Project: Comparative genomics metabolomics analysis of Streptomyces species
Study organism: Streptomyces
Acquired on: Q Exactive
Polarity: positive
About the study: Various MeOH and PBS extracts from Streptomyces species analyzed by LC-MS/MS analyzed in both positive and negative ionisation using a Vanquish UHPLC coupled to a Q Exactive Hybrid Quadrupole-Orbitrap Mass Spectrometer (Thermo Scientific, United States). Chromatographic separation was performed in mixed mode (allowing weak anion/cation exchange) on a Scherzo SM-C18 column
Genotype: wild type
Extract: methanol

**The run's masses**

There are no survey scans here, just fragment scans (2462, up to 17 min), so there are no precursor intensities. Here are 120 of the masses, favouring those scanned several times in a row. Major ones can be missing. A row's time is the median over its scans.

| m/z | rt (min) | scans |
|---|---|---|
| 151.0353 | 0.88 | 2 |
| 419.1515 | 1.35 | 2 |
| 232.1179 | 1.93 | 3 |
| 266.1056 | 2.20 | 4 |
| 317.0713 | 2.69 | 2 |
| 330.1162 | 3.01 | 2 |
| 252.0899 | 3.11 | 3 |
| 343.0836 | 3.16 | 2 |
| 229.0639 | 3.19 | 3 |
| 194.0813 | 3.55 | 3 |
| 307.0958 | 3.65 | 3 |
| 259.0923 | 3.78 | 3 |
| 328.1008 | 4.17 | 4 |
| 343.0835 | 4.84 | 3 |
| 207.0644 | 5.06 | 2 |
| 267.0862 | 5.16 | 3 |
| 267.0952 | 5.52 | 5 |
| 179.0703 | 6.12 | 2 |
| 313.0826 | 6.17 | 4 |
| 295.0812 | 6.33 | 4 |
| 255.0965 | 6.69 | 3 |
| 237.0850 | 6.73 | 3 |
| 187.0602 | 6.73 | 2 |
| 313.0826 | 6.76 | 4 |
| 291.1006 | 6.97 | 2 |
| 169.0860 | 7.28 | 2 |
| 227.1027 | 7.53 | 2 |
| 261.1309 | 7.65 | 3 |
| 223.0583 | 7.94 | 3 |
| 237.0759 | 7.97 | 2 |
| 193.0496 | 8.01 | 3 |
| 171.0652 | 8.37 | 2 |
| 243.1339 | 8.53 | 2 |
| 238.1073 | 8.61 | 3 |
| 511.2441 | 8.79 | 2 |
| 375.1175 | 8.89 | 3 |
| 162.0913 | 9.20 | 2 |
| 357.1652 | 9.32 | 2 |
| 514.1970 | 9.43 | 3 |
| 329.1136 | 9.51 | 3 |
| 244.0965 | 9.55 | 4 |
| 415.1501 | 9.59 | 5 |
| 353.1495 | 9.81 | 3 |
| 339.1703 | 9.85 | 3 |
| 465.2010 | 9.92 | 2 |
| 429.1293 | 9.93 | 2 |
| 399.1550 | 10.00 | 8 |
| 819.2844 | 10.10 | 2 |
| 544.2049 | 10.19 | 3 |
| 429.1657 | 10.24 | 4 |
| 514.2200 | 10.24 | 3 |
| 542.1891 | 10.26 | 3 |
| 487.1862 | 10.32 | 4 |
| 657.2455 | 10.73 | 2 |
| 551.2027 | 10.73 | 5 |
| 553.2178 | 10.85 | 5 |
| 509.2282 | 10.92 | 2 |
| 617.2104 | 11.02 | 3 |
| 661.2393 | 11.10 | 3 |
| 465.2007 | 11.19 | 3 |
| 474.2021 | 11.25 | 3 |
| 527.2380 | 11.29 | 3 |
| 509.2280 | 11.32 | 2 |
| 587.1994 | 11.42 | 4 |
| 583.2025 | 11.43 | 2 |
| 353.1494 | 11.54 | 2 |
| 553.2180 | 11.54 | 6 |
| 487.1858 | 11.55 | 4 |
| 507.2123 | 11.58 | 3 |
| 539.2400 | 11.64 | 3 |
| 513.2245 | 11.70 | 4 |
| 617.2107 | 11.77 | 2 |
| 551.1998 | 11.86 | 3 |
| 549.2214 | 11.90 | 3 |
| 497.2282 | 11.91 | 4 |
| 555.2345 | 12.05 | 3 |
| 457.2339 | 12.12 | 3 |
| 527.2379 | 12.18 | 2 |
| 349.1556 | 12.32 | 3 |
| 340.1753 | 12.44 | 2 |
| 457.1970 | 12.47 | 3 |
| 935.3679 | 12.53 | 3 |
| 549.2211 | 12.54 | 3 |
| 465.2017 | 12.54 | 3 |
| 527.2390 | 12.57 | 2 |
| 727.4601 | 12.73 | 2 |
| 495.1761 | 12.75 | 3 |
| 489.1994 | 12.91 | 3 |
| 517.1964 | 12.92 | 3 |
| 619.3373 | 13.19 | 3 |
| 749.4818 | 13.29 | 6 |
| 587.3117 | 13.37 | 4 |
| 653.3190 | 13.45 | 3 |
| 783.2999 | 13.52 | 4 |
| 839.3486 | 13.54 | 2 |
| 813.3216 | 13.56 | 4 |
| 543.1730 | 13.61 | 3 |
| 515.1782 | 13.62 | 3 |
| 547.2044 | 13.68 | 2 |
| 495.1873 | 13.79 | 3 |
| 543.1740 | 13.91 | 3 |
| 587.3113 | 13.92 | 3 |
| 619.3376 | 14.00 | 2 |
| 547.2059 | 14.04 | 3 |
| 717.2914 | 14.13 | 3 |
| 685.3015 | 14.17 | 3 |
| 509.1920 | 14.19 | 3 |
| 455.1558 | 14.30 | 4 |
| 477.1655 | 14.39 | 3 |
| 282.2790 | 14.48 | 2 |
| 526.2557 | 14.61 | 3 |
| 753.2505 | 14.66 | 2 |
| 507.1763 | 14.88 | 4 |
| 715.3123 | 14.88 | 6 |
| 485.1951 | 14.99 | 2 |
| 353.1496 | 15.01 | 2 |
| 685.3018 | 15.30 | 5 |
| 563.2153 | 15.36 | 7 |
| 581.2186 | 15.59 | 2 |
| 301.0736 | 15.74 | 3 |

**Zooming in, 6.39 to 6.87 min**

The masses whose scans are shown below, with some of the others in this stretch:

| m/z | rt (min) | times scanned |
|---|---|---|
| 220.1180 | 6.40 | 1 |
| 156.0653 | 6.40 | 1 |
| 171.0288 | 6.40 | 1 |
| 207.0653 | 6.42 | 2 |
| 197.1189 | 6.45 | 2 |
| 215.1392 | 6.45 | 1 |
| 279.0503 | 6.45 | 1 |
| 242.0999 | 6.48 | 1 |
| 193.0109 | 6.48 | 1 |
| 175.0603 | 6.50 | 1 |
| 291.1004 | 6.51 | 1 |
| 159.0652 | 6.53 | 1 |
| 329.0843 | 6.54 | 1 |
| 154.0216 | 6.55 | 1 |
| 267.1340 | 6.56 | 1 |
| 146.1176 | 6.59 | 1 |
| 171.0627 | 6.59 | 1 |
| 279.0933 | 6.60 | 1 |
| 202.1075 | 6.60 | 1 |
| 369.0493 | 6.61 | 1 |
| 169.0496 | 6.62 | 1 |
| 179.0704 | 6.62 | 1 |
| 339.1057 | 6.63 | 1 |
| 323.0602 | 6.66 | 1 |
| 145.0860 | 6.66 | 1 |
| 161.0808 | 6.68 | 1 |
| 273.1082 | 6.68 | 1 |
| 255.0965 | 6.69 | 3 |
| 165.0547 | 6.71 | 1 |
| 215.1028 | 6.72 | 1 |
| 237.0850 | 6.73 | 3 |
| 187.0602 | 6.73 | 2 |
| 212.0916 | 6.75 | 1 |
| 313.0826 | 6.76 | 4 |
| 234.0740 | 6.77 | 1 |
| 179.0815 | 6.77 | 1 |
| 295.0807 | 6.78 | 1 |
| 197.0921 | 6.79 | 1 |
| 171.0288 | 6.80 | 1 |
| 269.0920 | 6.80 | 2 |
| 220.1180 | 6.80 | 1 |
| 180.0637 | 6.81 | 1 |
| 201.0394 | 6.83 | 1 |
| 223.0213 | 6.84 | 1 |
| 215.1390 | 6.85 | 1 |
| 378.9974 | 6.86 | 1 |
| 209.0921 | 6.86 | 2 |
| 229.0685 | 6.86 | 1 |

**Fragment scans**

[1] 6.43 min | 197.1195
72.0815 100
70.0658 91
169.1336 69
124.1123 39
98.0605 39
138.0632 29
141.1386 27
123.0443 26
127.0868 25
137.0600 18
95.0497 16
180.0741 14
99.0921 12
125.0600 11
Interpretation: Fragments with one fitting formula: 125.0600 C7H9O2+, 95.0497 C6H7O+.

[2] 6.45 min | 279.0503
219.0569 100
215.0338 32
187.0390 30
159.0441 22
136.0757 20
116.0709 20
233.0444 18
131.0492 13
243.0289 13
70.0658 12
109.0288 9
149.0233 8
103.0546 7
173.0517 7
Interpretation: Neutral losses: 2 H2O to 243.0289, CH2O2 to 233.0444, CH2O2 + H2O to 215.0338. Fragments with one fitting formula: 149.0233 C8H5O3+, 116.0709 C5H10NO2+, 109.0288 C6H5O2+, 103.0546 C8H7+.

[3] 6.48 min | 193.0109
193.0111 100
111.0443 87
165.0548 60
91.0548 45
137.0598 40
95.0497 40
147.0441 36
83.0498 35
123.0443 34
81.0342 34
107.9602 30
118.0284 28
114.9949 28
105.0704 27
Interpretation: No annotation.

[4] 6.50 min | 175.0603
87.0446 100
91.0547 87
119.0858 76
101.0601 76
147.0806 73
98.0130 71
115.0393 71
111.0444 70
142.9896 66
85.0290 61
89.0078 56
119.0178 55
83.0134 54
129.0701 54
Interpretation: Composition C7H11O5+; not identified further.

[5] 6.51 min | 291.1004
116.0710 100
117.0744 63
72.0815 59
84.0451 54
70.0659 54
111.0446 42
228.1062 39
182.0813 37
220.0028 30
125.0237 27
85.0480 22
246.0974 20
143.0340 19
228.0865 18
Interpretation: Fragments with one fitting formula: 143.0340 C6H7O4+, 125.0237 C6H5O3+, 116.0710 C5H10NO2+, 111.0446 C6H7O2+.

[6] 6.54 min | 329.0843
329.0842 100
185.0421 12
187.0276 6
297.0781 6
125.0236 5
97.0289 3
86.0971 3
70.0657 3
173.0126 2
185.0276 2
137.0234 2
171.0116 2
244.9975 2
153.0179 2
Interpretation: Fragments with one fitting formula: 125.0236 C6H5O3+, 97.0289 C5H5O2+, 70.0657 C4H8N+. Often a marker: 70.0657 (proline immonium); isomers are possible.

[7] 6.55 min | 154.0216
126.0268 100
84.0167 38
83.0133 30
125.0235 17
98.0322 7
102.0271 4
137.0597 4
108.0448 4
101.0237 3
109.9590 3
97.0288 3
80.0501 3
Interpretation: Neutral losses: CO to 126.0268.

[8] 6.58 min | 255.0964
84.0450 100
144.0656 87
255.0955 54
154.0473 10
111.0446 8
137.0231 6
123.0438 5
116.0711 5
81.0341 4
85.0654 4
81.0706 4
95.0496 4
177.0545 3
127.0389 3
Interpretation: Fragments with one fitting formula: 144.0656 C6H10NO3+, 116.0711 C5H10NO2+, 111.0446 C6H7O2+, 84.0450 C4H6NO+. Often a marker: 84.0450 (glutamate or glutamine fragment); isomers are possible.

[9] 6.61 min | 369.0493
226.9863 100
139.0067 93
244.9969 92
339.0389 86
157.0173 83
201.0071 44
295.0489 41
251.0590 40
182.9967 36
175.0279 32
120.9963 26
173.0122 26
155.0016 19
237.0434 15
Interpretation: Neutral losses: CH2O to 339.0389, C2H2O3 to 295.0489.

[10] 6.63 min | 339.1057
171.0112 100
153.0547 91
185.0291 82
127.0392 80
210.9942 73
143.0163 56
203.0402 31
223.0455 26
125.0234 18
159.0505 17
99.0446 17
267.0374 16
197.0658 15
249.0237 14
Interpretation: Fragments with one fitting formula: 153.0547 C8H9O3+, 127.0392 C6H7O3+, 125.0234 C6H5O3+, 99.0446 C5H7O2+.

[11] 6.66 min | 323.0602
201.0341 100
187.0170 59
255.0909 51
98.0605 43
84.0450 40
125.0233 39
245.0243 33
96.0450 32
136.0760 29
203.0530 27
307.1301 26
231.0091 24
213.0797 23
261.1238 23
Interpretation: Fragments with one fitting formula: 125.0233 C6H5O3+, 98.0605 C5H8NO+, 96.0450 C5H6NO+, 84.0450 C4H6NO+. Often a marker: 84.0450 (glutamate or glutamine fragment); isomers are possible.

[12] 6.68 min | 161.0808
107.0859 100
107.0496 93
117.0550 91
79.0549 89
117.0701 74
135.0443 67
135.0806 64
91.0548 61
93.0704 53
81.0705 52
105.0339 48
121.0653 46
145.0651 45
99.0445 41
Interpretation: Best ion formula, uncertain: C7H13O4+.

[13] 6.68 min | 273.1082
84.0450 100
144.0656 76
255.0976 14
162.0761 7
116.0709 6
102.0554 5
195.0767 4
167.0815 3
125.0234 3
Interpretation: Composition C11H17N2O6+; not identified further. Likely class: Carboxylic acids and derivatives.
Assigned peaks:
  84.0450 C4H6NO+
  102.0554 C4H8NO2+
  116.0709 C5H10NO2+
  144.0656 C6H10NO3+
  162.0761 C6H12NO4+
  195.0767 C9H11N2O3+ (C2H6O3 lost)
  255.0976 C11H15N2O5+ (H2O lost)

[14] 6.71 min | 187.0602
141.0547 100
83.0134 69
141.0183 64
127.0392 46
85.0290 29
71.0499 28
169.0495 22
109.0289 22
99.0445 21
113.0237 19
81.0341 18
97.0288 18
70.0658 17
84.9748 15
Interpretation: Formula only (level 4): C8H10O5, [M+H]+.
Assigned peaks:
  71.0499 C4H7O+
  81.0341 C5H5O+
  83.0134 C4H3O2+
  85.0290 C4H5O2+
  97.0288 C5H5O2+ (C3H6O3 lost)
  99.0445 C5H7O2+ (C3H4O3 lost)
  109.0289 C6H5O2+ (C2H6O3 lost)
  113.0237 C5H5O3+ (C3H6O2 lost)
  127.0392 C6H7O3+ (C2H4O2 lost)
  141.0183 C6H5O4+ (C2H6O lost)
  141.0547 C7H9O3+ (CH2O2 lost)
  169.0495 C8H9O4+ (H2O lost)

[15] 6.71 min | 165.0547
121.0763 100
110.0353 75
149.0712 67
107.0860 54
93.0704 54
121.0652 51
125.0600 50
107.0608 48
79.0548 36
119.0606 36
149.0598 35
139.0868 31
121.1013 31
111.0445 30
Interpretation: Neutral losses: CO2 to 121.0652, C3H2O3 to 79.0548. Fragments with one fitting formula: 125.0600 C7H9O2+, 121.0652 C8H9O+, 119.0606 C7H7N2+, 111.0445 C6H7O2+, 110.0353 C4H4N3O+, 107.0608 C6H7N2+, 93.0704 C7H9+, 79.0548 C6H7+.

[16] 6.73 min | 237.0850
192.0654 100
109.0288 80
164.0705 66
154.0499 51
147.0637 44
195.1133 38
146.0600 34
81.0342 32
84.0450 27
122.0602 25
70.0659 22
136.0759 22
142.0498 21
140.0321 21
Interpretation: Fragments with one fitting formula: 154.0499 C7H8NO3+, 146.0600 C9H8NO+, 142.0498 C6H8NO3+, 136.0759 C8H10NO+, 122.0602 C7H8NO+, 109.0288 C6H5O2+, 84.0450 C4H6NO+. Often a marker: 136.0759 (tyrosine immonium), 84.0450 (glutamate or glutamine fragment); isomers are possible.

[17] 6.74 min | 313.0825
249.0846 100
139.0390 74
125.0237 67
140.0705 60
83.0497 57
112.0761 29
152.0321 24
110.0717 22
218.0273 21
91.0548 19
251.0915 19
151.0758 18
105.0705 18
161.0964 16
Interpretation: Likely formula C11H18N2O5S ([M+Na]+, ion C11H18N2NaO5S+). Likely class: Carboxylic acids and derivatives. This scan alone may not settle the call.
Assigned peaks:
  83.0497 C5H7O+
  91.0548 C7H7+
  105.0705 C8H9+
  112.0761 C6H10NO+
  125.0237 C6H5O3+
  139.0390 C7H7O3+
  140.0705 C7H10NO2+
  151.0758 C9H11O2+
  152.0321 C5H7NNaO3+
  161.0964 C11H13O+
  218.0273 C11H8NO2S+
  249.0846 C10H14N2NaO4+ (CH4OS lost)

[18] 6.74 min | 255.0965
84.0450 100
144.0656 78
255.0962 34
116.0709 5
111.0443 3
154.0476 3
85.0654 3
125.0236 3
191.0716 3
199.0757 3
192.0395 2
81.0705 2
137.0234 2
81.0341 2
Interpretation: Best ion formula, uncertain: C11H15N2O5+.
Assigned peaks:
  84.0450 C4H6NO+
  116.0709 C5H10NO2+
  144.0656 C6H10NO3+
  255.0962 precursor

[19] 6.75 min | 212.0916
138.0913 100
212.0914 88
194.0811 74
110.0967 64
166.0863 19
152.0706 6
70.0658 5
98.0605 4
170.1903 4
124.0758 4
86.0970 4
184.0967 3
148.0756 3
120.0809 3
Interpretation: Likely formula C10H13NO4 ([M+H]+, ion C10H14NO4+).
Assigned peaks:
  70.0658 C4H8N+
  98.0605 C5H8NO+
  110.0967 C7H12N+
  138.0913 C8H12NO+ (C2H2O3 lost)
  152.0706 C8H10NO2+ (C2H4O2 lost)
  166.0863 C9H12NO2+ (CH2O2 lost)
  194.0811 C10H12NO3+ (H2O lost)
  212.0914 precursor

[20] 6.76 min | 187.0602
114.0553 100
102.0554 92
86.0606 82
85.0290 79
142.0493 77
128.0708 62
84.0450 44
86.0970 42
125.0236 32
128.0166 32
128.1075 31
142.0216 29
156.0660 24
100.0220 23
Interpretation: Fragments with one fitting formula: 125.0236 C6H5O3+, 114.0553 C5H8NO2+, 85.0290 C4H5O2+, 84.0450 C4H6NO+. Often a marker: 84.0450 (glutamate or glutamine fragment); isomers are possible.

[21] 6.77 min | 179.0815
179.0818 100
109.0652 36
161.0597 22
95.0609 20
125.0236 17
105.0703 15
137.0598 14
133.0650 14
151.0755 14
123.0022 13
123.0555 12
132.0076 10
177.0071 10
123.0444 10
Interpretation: Best ion formula, uncertain: C9H11N2O2+.
Assigned peaks:
  95.0609 C5H7N2+ (C4H4O2 lost)
  105.0703 C8H9+ (CH2N2O2 lost)
  109.0652 C7H9O+ (C2H2N2O lost)
  123.0444 C7H7O2+ (C2H4N2 lost)
  123.0555 C6H7N2O+ (C3H4O lost)
  137.0598 C8H9O2+ (CH2N2 lost)
  179.0818 precursor

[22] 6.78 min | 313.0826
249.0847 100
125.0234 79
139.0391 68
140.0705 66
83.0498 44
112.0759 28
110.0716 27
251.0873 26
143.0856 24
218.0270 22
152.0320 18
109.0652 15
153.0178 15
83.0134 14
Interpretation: Likely formula C11H18N2O5S ([M+Na]+, ion C11H18N2NaO5S+). Likely class: Carboxylic acids and derivatives. This scan alone may not settle the call.
Assigned peaks:
  83.0134 C4H3O2+
  83.0498 C5H7O+
  109.0652 C7H9O+
  112.0759 C6H10NO+
  125.0234 C6H5O3+
  139.0391 C7H7O3+
  140.0705 C7H10NO2+
  143.0856 C11H11+
  152.0320 C5H7NNaO3+
  153.0178 C7H5O4+
  218.0270 C11H8NO2S+
  249.0847 C10H14N2NaO4+ (CH4OS lost)

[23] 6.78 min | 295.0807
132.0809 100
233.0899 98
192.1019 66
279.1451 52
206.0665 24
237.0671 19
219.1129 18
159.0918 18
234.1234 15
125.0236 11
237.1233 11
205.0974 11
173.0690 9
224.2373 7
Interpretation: Fragments with one fitting formula: 159.0918 C10H11N2+, 132.0809 C9H10N+, 125.0236 C6H5O3+. Often a marker: 159.0918 (tryptophan immonium); isomers are possible.

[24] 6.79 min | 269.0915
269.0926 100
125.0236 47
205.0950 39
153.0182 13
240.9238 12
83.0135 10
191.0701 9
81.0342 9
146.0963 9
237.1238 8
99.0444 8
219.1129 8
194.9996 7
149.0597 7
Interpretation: Fragments with one fitting formula: 146.0963 C10H12N+, 125.0236 C6H5O3+, 99.0444 C5H7O2+.

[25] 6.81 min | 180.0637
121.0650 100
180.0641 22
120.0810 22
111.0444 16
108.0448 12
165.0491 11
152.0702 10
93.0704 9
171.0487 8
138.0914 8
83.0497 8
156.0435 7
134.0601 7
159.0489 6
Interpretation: Neutral losses: CO to 152.0702. Fragments with one fitting formula: 134.0601 C8H8NO+, 111.0444 C6H7O2+, 108.0448 C6H6NO+, 83.0497 C5H7O+.

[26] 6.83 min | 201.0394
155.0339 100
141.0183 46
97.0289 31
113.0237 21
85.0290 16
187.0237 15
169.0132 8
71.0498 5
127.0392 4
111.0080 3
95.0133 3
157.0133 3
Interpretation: Composition C8H9O6+; not identified further.
Assigned peaks:
  71.0498 C4H7O+
  85.0290 C4H5O2+
  97.0289 C5H5O2+
  113.0237 C5H5O3+ (C3H4O3 lost)
  141.0183 C6H5O4+ (C2H4O2 lost)
  155.0339 C7H7O4+ (CH2O2 lost)
  169.0132 C7H5O5+ (CH4O lost)
  187.0237 C7H7O6+ (CH2 lost)
Chance of each structure for C8H8O6 [M+H]+:
  2-(3-methoxycarbonyl-5-oxo-2H-furan-2-yl)acetic acid, COC(=O)C1=CC(=O)OC1CC(=O)O: 0.26
  2-hydroxy-2-(5-methoxycarbonylfuran-2-yl)acetic acid, COC(=O)c1ccc(C(O)C(=O)O)o1: 0.11
  not listed: 0.63

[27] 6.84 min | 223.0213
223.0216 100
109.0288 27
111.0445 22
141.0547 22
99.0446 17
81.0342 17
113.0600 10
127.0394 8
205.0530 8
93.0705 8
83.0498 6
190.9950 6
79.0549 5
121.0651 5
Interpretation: Best ion formula, uncertain: C8H8NaO6+.
Assigned peaks:
  81.0342 C5H5O+
  83.0498 C5H7O+
  99.0446 C5H7O2+
  109.0288 C6H5O2+
  111.0445 C6H7O2+
  127.0394 C6H7O3+ (C2HNaO3 lost)
  190.9950 C7H4NaO5+ (CH4O lost)
  223.0216 precursor

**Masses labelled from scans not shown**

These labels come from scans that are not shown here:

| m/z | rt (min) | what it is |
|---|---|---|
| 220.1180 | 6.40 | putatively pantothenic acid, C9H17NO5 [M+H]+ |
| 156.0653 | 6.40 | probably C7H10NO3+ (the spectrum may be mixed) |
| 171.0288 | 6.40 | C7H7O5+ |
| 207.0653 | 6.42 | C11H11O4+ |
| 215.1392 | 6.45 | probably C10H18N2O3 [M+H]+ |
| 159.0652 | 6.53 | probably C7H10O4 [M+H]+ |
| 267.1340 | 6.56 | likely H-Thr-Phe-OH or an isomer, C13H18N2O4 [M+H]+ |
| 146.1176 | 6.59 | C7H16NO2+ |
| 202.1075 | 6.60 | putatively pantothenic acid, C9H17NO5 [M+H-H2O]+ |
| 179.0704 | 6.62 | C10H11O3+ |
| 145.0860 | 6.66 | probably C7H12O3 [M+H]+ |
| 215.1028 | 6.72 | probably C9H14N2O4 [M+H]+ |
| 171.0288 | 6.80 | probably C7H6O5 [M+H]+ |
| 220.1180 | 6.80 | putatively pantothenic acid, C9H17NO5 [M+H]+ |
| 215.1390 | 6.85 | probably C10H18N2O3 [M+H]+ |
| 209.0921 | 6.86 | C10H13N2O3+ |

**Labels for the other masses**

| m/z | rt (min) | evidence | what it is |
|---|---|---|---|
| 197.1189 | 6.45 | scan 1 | unassigned |
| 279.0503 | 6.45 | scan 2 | unassigned |
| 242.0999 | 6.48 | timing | probably [M+Na]+ of the molecule that gives 220.1180 (putatively pantothenic acid) |
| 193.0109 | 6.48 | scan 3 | unassigned |
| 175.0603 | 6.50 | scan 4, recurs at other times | probably C7H11O5+ (perhaps background, or a peak's tail) |
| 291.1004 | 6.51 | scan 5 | unassigned |
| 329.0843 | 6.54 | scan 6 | unassigned |
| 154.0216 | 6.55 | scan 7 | unassigned |
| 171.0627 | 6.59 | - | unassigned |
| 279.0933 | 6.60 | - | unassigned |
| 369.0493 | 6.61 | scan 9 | unassigned |
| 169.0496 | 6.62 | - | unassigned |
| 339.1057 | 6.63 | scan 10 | unassigned |
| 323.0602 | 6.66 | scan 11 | unassigned |
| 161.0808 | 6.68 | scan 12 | tentatively C7H13O4+ |
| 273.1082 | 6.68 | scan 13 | C11H17N2O6+ |
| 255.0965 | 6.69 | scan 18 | tentatively C11H15N2O5+ |
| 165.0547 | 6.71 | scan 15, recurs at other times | unassigned (perhaps background, or a peak's tail) |
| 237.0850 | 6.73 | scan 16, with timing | probably [M+Na]+ of the molecule that gives 215.1028 (C9H14N2O4) |
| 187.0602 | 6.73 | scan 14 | probably C8H10O5 [M+H]+ |
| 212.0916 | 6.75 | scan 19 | probably C10H13NO4 [M+H]+ |
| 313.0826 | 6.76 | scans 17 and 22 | probably C11H18N2O5S [M+Na]+ |
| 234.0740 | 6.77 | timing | probably [M+Na]+ of the molecule that gives 212.0916 (C10H13NO4) |
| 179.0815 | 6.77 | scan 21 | tentatively C9H11N2O2+ |
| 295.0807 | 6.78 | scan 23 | unassigned |
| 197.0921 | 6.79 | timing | probably [M+H-H2O]+ of the molecule that gives 215.1028 (C9H14N2O4) |
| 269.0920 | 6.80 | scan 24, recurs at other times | unassigned (perhaps background, or a peak's tail) |
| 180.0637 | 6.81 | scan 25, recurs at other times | unassigned (perhaps background, or a peak's tail) |
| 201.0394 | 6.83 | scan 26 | C8H9O6+ |
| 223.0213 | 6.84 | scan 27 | tentatively C8H8NaO6+ |
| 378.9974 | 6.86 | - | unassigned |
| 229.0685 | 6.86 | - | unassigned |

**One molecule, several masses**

- At 6.40 min, 2 masses probably come from one molecule, putatively pantothenic acid (C9H17NO5): 220.1180 [M+H]+ and 242.0999 [M+Na]+.
- At 6.72 min, 3 masses probably come from one molecule, C9H14N2O4: 215.1028 [M+H]+, 237.0850 [M+Na]+ and 197.0921 [M+H-H2O]+.
- At 6.75 min, 2 masses probably come from one molecule, C10H13NO4: 212.0916 [M+H]+ and 234.0740 [M+Na]+.